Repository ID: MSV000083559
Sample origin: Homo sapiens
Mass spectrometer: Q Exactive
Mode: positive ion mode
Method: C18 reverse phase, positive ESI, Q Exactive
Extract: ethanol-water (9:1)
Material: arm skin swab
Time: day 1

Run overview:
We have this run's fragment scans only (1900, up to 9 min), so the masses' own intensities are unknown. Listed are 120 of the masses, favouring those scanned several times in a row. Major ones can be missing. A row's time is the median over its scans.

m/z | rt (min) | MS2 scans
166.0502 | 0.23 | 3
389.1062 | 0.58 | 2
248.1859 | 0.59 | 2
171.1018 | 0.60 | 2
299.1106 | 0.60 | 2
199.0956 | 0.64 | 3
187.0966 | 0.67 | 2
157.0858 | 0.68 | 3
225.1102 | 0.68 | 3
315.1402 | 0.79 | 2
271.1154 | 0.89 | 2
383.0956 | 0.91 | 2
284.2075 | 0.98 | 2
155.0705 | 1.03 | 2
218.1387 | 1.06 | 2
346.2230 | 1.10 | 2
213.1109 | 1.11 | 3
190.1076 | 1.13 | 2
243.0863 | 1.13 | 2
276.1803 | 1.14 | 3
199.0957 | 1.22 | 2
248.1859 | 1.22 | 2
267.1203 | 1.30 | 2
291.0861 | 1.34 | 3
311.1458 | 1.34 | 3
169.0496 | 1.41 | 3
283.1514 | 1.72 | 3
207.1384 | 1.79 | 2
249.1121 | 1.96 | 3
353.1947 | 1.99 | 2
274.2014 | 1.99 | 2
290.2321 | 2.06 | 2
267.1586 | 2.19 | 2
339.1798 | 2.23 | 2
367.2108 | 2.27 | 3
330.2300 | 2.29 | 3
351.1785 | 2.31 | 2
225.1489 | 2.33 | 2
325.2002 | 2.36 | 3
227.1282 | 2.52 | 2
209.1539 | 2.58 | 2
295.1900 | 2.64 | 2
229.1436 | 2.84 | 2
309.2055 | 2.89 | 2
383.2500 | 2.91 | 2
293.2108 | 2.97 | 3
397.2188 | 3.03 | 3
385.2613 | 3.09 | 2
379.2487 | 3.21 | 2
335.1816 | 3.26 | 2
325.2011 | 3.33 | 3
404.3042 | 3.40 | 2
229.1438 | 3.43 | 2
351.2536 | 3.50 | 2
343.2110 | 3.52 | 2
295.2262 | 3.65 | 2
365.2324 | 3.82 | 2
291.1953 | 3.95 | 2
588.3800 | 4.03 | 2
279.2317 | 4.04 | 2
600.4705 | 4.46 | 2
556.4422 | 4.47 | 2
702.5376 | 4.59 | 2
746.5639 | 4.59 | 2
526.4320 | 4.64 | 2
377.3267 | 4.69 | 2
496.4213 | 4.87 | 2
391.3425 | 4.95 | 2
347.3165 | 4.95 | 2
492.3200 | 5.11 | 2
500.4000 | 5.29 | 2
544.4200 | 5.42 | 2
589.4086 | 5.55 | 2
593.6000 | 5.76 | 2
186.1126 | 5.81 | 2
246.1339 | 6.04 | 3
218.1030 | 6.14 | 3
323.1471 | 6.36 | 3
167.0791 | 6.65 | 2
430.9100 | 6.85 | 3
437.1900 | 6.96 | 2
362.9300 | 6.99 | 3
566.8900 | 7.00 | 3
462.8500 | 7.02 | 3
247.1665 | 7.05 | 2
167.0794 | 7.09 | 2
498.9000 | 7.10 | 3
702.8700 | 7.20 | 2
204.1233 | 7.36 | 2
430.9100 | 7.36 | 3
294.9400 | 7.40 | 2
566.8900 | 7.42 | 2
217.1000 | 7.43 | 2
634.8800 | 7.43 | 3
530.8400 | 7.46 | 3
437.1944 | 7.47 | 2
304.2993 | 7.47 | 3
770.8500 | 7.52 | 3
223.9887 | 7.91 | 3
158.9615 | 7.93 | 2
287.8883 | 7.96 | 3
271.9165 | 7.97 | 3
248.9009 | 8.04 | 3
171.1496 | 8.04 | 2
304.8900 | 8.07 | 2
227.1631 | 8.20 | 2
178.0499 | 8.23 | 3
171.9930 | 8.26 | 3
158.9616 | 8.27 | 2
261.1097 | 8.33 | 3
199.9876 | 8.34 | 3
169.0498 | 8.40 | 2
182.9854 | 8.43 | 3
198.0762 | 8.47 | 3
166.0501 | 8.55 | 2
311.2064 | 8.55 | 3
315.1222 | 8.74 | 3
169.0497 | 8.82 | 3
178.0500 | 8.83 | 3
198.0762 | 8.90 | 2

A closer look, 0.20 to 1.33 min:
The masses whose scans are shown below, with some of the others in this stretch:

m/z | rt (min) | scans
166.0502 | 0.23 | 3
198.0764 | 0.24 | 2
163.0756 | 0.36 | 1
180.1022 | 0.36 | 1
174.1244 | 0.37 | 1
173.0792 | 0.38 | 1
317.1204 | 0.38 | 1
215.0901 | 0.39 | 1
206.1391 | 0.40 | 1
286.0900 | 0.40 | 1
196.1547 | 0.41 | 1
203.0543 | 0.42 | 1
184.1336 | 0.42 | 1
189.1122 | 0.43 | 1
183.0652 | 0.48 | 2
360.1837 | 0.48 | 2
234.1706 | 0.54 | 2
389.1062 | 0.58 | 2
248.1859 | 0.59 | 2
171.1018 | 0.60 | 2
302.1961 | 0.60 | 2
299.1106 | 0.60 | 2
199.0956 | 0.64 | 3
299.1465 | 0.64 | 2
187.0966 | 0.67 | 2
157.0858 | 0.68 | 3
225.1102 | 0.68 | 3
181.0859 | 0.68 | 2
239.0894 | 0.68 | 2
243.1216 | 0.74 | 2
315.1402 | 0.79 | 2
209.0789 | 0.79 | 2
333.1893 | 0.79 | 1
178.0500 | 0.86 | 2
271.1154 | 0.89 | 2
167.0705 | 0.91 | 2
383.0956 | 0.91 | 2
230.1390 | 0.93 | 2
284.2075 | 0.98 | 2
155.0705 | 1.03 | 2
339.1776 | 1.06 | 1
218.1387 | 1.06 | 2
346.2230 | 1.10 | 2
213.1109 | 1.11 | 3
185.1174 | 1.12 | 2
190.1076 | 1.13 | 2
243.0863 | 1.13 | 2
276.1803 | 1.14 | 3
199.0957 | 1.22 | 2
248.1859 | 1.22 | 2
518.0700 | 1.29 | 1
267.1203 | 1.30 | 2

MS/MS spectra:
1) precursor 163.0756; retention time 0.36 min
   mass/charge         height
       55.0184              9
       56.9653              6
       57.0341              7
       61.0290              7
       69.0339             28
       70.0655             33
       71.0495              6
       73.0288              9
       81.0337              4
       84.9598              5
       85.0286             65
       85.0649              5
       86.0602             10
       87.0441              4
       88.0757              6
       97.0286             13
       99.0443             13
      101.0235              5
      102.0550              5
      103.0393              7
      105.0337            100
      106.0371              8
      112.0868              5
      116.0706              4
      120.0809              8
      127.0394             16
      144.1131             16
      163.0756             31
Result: Neutral losses: C6H6 to 85.0286. Small ions: 88.0757 C4H10NO+, 86.0602 C4H8NO+, 85.0286 C4H5O2+, 71.0495 C4H7O+, 70.0655 C4H8N+, 69.0339 C4H5O+, 57.0341 C3H5O+, 55.0184 C3H3O+.

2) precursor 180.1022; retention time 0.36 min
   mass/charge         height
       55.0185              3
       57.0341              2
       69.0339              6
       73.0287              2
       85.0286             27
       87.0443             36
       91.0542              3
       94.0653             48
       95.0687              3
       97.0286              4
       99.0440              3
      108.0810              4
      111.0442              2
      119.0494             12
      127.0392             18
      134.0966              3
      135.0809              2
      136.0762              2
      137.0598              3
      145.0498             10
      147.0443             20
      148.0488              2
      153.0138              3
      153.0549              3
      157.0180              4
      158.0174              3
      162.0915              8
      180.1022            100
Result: Neutral losses: H2O to 162.0915. Tentative formulas, best first: C10H14NO2+ 0.80. The first would be C10H13NO2 as [M+H]+. Under C10H14NO2+: assigned ions: 162.0915 C10H12NO+, 137.0598 C8H9O2+, 136.0762 C8H10NO+, 135.0809 C9H11O+, 134.0966 C9H12N+, 119.0494 C8H7O+, 111.0442 C6H7O2+, 108.0810 C7H10N+, 99.0440 C5H7O2+, 97.0286 C5H5O2+, 94.0653 C6H8N+, 91.0542 C7H7+, 87.0443 C4H7O2+, 85.0286 C4H5O2+, 73.0287 C3H5O2+, 69.0339 C4H5O+, 57.0341 C3H5O+, 55.0185 C3H3O+.

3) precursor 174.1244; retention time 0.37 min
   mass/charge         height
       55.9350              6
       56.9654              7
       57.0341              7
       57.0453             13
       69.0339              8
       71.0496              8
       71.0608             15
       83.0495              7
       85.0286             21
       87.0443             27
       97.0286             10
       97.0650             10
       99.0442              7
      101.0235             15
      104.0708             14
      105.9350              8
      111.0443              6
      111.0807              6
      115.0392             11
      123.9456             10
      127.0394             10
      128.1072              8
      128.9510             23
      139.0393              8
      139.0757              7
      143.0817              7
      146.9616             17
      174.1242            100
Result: Ion formula C7H16N3O2+; adduct and structure open. A better scan would help confirm this.

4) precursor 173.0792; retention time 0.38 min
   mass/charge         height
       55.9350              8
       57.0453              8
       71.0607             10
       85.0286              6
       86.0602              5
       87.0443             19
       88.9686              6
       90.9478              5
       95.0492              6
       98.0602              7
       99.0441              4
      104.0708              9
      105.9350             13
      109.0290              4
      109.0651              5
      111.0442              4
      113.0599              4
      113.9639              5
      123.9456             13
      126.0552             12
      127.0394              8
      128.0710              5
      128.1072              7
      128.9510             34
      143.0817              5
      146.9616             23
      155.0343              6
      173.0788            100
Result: Best ion formula, uncertain: C6H14NaO4+. A better scan would help confirm this.

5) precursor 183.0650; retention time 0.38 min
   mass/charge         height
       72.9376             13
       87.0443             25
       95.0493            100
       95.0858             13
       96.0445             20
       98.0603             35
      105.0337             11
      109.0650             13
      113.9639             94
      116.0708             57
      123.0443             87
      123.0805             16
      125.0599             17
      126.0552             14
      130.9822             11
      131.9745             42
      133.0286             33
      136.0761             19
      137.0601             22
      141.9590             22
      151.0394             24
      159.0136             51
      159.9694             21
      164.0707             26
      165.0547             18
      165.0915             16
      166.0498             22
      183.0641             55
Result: Ion formula C9H11O4+; adduct and structure open. A better scan would help confirm this.

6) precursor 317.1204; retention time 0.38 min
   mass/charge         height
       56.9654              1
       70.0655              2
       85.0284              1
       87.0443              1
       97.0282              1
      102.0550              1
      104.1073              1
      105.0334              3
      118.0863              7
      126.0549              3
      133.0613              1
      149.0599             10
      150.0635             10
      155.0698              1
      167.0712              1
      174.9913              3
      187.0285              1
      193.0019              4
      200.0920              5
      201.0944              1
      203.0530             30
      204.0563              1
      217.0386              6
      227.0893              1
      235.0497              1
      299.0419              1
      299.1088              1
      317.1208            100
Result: Likely formula C12H22O8 ([M+Na]+, ion C12H22NaO8+).
Peak assignments:
m/z 105.0334 C7H5O+
m/z 149.0599 C9H9O2+
m/z 203.0530 C6H12NaO6+
m/z 317.1208 precursor

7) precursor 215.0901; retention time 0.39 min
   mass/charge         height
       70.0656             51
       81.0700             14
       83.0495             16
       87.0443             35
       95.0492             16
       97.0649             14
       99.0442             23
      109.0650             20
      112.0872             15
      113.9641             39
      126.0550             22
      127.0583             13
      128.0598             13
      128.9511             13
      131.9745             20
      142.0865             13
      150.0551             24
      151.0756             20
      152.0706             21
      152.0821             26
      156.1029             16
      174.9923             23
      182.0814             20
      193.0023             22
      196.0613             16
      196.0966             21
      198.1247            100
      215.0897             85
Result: Small ions: 87.0443 C4H7O2+, 81.0700 C6H9+, 70.0656 C4H8N+.

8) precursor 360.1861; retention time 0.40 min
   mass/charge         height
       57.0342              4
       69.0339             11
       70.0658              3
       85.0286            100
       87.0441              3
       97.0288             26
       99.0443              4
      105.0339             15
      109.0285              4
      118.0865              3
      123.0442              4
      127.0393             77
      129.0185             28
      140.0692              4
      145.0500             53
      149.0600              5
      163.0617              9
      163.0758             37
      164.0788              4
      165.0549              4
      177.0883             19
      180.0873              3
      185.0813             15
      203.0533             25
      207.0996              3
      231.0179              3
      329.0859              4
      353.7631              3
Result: Likely formula C13H26O10 ([M+NH4]+, ion C13H30NO10+). A better scan would help confirm this.
Peak assignments:
m/z 69.0339 C4H5O+
m/z 85.0286 C4H5O2+
m/z 97.0288 C5H5O2+
m/z 99.0443 C5H7O2+
m/z 105.0339 C7H5O+
m/z 123.0442 C7H7O2+
m/z 127.0393 C6H7O3+
m/z 129.0185 C5H5O4+
m/z 145.0500 C6H9O4+
m/z 149.0600 C9H9O2+
m/z 163.0758 C10H11O2+
m/z 185.0813 C9H13O4+

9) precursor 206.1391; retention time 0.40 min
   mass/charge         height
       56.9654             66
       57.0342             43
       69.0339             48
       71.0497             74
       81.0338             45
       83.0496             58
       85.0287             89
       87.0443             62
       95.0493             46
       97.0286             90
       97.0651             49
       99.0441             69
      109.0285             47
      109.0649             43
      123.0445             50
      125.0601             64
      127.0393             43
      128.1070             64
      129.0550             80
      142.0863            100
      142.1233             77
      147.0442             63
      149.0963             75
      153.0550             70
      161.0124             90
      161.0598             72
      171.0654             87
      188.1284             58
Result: Best ion formula, uncertain: C9H20NO4+.
Peak assignments:
m/z 57.0342 C3H5O+
m/z 69.0339 C4H5O+
m/z 71.0497 C4H7O+
m/z 81.0338 C5H5O+
m/z 83.0496 C5H7O+
m/z 85.0287 C4H5O2+
m/z 87.0443 C4H7O2+
m/z 95.0493 C6H7O+
m/z 97.0286 C5H5O2+
m/z 97.0651 C6H9O+
m/z 99.0441 C5H7O2+
m/z 109.0285 C6H5O2+
m/z 109.0649 C7H9O+
m/z 125.0601 C7H9O2+
m/z 129.0550 C6H9O3+
m/z 188.1284 C9H18NO3+ (H2O lost)

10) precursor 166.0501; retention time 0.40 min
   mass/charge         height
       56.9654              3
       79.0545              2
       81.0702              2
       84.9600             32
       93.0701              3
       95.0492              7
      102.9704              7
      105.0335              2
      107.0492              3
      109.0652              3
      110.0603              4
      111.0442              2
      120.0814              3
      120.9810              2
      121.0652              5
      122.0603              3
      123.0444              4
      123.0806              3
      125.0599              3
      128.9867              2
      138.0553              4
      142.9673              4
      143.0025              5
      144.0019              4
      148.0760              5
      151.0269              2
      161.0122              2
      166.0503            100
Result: Likely formula C8H7NO3 ([M+H]+, ion C8H8NO3+).

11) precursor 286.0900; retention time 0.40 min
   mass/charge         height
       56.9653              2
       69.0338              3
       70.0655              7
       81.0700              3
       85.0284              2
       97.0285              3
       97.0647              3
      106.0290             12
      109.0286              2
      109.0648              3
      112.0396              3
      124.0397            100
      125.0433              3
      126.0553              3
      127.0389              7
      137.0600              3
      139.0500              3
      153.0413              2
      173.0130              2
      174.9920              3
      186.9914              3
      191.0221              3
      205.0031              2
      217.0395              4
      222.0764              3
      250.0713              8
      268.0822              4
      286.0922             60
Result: Likely formula C12H15NO7 ([M+H]+, ion C12H16NO7+).
Peak assignments:
m/z 70.0655 C4H8N+
m/z 106.0290 C6H4NO+
m/z 124.0397 C6H6NO2+
m/z 127.0389 C6H7O3+
m/z 250.0713 C12H12NO5+ (2 H2O lost)
m/z 286.0922 precursor

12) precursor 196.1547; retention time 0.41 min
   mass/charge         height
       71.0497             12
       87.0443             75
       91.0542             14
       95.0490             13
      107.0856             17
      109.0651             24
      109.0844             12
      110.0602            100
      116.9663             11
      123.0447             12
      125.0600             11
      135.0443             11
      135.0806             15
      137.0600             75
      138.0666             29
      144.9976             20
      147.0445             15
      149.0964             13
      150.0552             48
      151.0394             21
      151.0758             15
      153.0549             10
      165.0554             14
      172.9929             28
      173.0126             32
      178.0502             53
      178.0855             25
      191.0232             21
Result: Ion formula C8H22NO4+; adduct and structure open. A better scan would help confirm this. Much of the strong signal is not assigned to this ion.

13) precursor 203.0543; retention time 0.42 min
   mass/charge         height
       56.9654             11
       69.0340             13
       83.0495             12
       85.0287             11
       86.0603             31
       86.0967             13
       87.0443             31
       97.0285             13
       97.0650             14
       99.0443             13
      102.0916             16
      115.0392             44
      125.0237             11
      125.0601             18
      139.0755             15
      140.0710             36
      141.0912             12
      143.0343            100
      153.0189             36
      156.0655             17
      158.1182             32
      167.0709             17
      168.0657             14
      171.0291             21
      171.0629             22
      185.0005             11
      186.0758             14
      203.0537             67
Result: Neutral losses: CH4O to 171.0291, C2H4O2 to 143.0343. Small ions: 115.0392 C5H7O3+, 87.0443 C4H7O2+, 85.0287 C4H5O2+, 69.0340 C4H5O+.

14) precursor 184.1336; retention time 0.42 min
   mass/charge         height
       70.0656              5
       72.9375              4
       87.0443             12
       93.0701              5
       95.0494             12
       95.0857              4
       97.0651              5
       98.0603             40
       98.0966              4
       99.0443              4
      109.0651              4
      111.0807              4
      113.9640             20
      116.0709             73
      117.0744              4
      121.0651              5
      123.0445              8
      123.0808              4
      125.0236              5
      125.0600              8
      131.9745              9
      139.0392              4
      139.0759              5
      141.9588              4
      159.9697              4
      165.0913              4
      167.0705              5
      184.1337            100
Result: Likely formula C10H17NO2 ([M+H]+, ion C10H18NO2+).
Peak assignments:
m/z 70.0656 C4H8N+
m/z 87.0443 C4H7O2+ (C6H11N lost)
m/z 93.0701 C7H9+ (C3H9NO2 lost)
m/z 95.0494 C6H7O+ (C4H11NO lost)
m/z 95.0857 C7H11+ (C3H7NO2 lost)
m/z 97.0651 C6H9O+ (C4H9NO lost)
m/z 98.0603 C5H8NO+ (C5H10O lost)
m/z 98.0966 C6H12N+ (C4H6O2 lost)
m/z 99.0443 C5H7O2+ (C5H11N lost)
m/z 109.0651 C7H9O+ (C3H9NO lost)
m/z 111.0807 C7H11O+ (C3H7NO lost)
m/z 116.0709 C5H10NO2+ (C5H8 lost)
m/z 121.0651 C8H9O+
m/z 125.0600 C7H9O2+ (C3H9N lost)
m/z 139.0759 C8H11O2+ (C2H7N lost)
m/z 184.1337 precursor

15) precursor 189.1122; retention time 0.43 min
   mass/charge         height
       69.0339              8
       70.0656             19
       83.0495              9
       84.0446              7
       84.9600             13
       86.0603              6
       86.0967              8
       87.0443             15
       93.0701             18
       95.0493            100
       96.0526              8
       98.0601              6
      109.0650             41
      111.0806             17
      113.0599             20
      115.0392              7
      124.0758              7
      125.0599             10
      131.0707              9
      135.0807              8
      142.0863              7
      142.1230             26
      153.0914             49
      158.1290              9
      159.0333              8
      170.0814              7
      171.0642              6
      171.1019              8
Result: Neutral losses: 2 H2O to 153.0914. Small ions: 115.0392 C5H7O3+, 87.0443 C4H7O2+, 86.0967 C5H12N+, 70.0656 C4H8N+, 69.0339 C4H5O+.

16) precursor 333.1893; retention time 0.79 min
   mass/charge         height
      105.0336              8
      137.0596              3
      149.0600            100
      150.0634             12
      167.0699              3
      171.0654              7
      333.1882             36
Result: Tentative formulas, best first: C16H29O7+ 0.17.

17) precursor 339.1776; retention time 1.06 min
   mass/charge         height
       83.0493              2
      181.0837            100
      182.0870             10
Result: Best ion formula, uncertain: C16H28NaO6+.
Peak assignments:
m/z 181.0837 C8H14NaO3+

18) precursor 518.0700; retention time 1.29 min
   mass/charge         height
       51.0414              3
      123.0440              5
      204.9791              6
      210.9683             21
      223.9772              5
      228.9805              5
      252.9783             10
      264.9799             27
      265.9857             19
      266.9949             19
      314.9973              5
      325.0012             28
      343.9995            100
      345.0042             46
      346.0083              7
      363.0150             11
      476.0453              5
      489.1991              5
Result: No annotation.

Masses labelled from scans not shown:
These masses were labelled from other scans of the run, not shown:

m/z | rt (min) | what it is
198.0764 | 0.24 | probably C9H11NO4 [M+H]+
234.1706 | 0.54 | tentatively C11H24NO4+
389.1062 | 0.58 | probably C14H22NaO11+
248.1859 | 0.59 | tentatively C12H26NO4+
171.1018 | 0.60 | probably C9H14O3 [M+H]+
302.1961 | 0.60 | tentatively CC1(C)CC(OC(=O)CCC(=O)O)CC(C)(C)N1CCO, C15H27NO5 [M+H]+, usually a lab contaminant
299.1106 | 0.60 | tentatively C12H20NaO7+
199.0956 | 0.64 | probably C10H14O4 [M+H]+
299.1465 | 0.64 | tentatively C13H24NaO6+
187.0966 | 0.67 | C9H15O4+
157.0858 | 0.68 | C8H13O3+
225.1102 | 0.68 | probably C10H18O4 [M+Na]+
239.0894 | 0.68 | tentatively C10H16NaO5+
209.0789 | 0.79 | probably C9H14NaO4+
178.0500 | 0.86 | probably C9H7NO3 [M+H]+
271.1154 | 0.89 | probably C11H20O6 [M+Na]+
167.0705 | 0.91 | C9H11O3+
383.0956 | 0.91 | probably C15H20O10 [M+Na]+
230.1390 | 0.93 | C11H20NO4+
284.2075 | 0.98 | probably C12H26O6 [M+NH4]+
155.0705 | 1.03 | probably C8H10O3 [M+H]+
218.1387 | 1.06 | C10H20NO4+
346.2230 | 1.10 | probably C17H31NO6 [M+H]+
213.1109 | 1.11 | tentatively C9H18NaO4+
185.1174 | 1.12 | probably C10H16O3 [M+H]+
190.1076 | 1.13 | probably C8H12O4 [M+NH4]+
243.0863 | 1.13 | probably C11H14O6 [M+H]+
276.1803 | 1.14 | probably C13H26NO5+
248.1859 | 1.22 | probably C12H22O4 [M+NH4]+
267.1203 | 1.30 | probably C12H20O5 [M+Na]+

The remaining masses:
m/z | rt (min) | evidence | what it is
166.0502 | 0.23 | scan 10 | probably C8H7NO3 [M+H]+
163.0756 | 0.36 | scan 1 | unknown
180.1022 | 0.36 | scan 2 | unknown
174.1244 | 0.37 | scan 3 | probably C7H16N3O2+
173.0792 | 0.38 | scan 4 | tentatively C6H14NaO4+
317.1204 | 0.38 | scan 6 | probably C12H22O8 [M+Na]+
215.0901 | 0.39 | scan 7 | unknown
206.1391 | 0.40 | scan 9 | tentatively C9H20NO4+
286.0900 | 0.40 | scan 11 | probably C12H15NO7 [M+H]+
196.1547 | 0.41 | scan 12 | probably C8H22NO4+ (the spectrum may be mixed)
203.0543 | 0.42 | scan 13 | unknown
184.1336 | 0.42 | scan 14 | probably C10H17NO2 [M+H]+
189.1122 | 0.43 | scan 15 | unknown
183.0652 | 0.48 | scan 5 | probably C9H11O4+
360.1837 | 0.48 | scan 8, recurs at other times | probably C13H26O10 [M+NH4]+ (perhaps background, or a peak's tail)
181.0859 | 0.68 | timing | probably [M+H-H2O]+ of the molecule that gives 199.0956 (C10H14O4)
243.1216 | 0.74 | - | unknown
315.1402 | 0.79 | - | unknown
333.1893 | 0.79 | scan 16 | unknown
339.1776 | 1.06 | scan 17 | tentatively C16H28NaO6+
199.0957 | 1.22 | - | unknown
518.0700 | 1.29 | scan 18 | unknown

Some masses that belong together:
- At 0.64 min, 2 masses probably come from one molecule, C10H14O4: 199.0956 [M+H]+ and 181.0859 [M+H-H2O]+.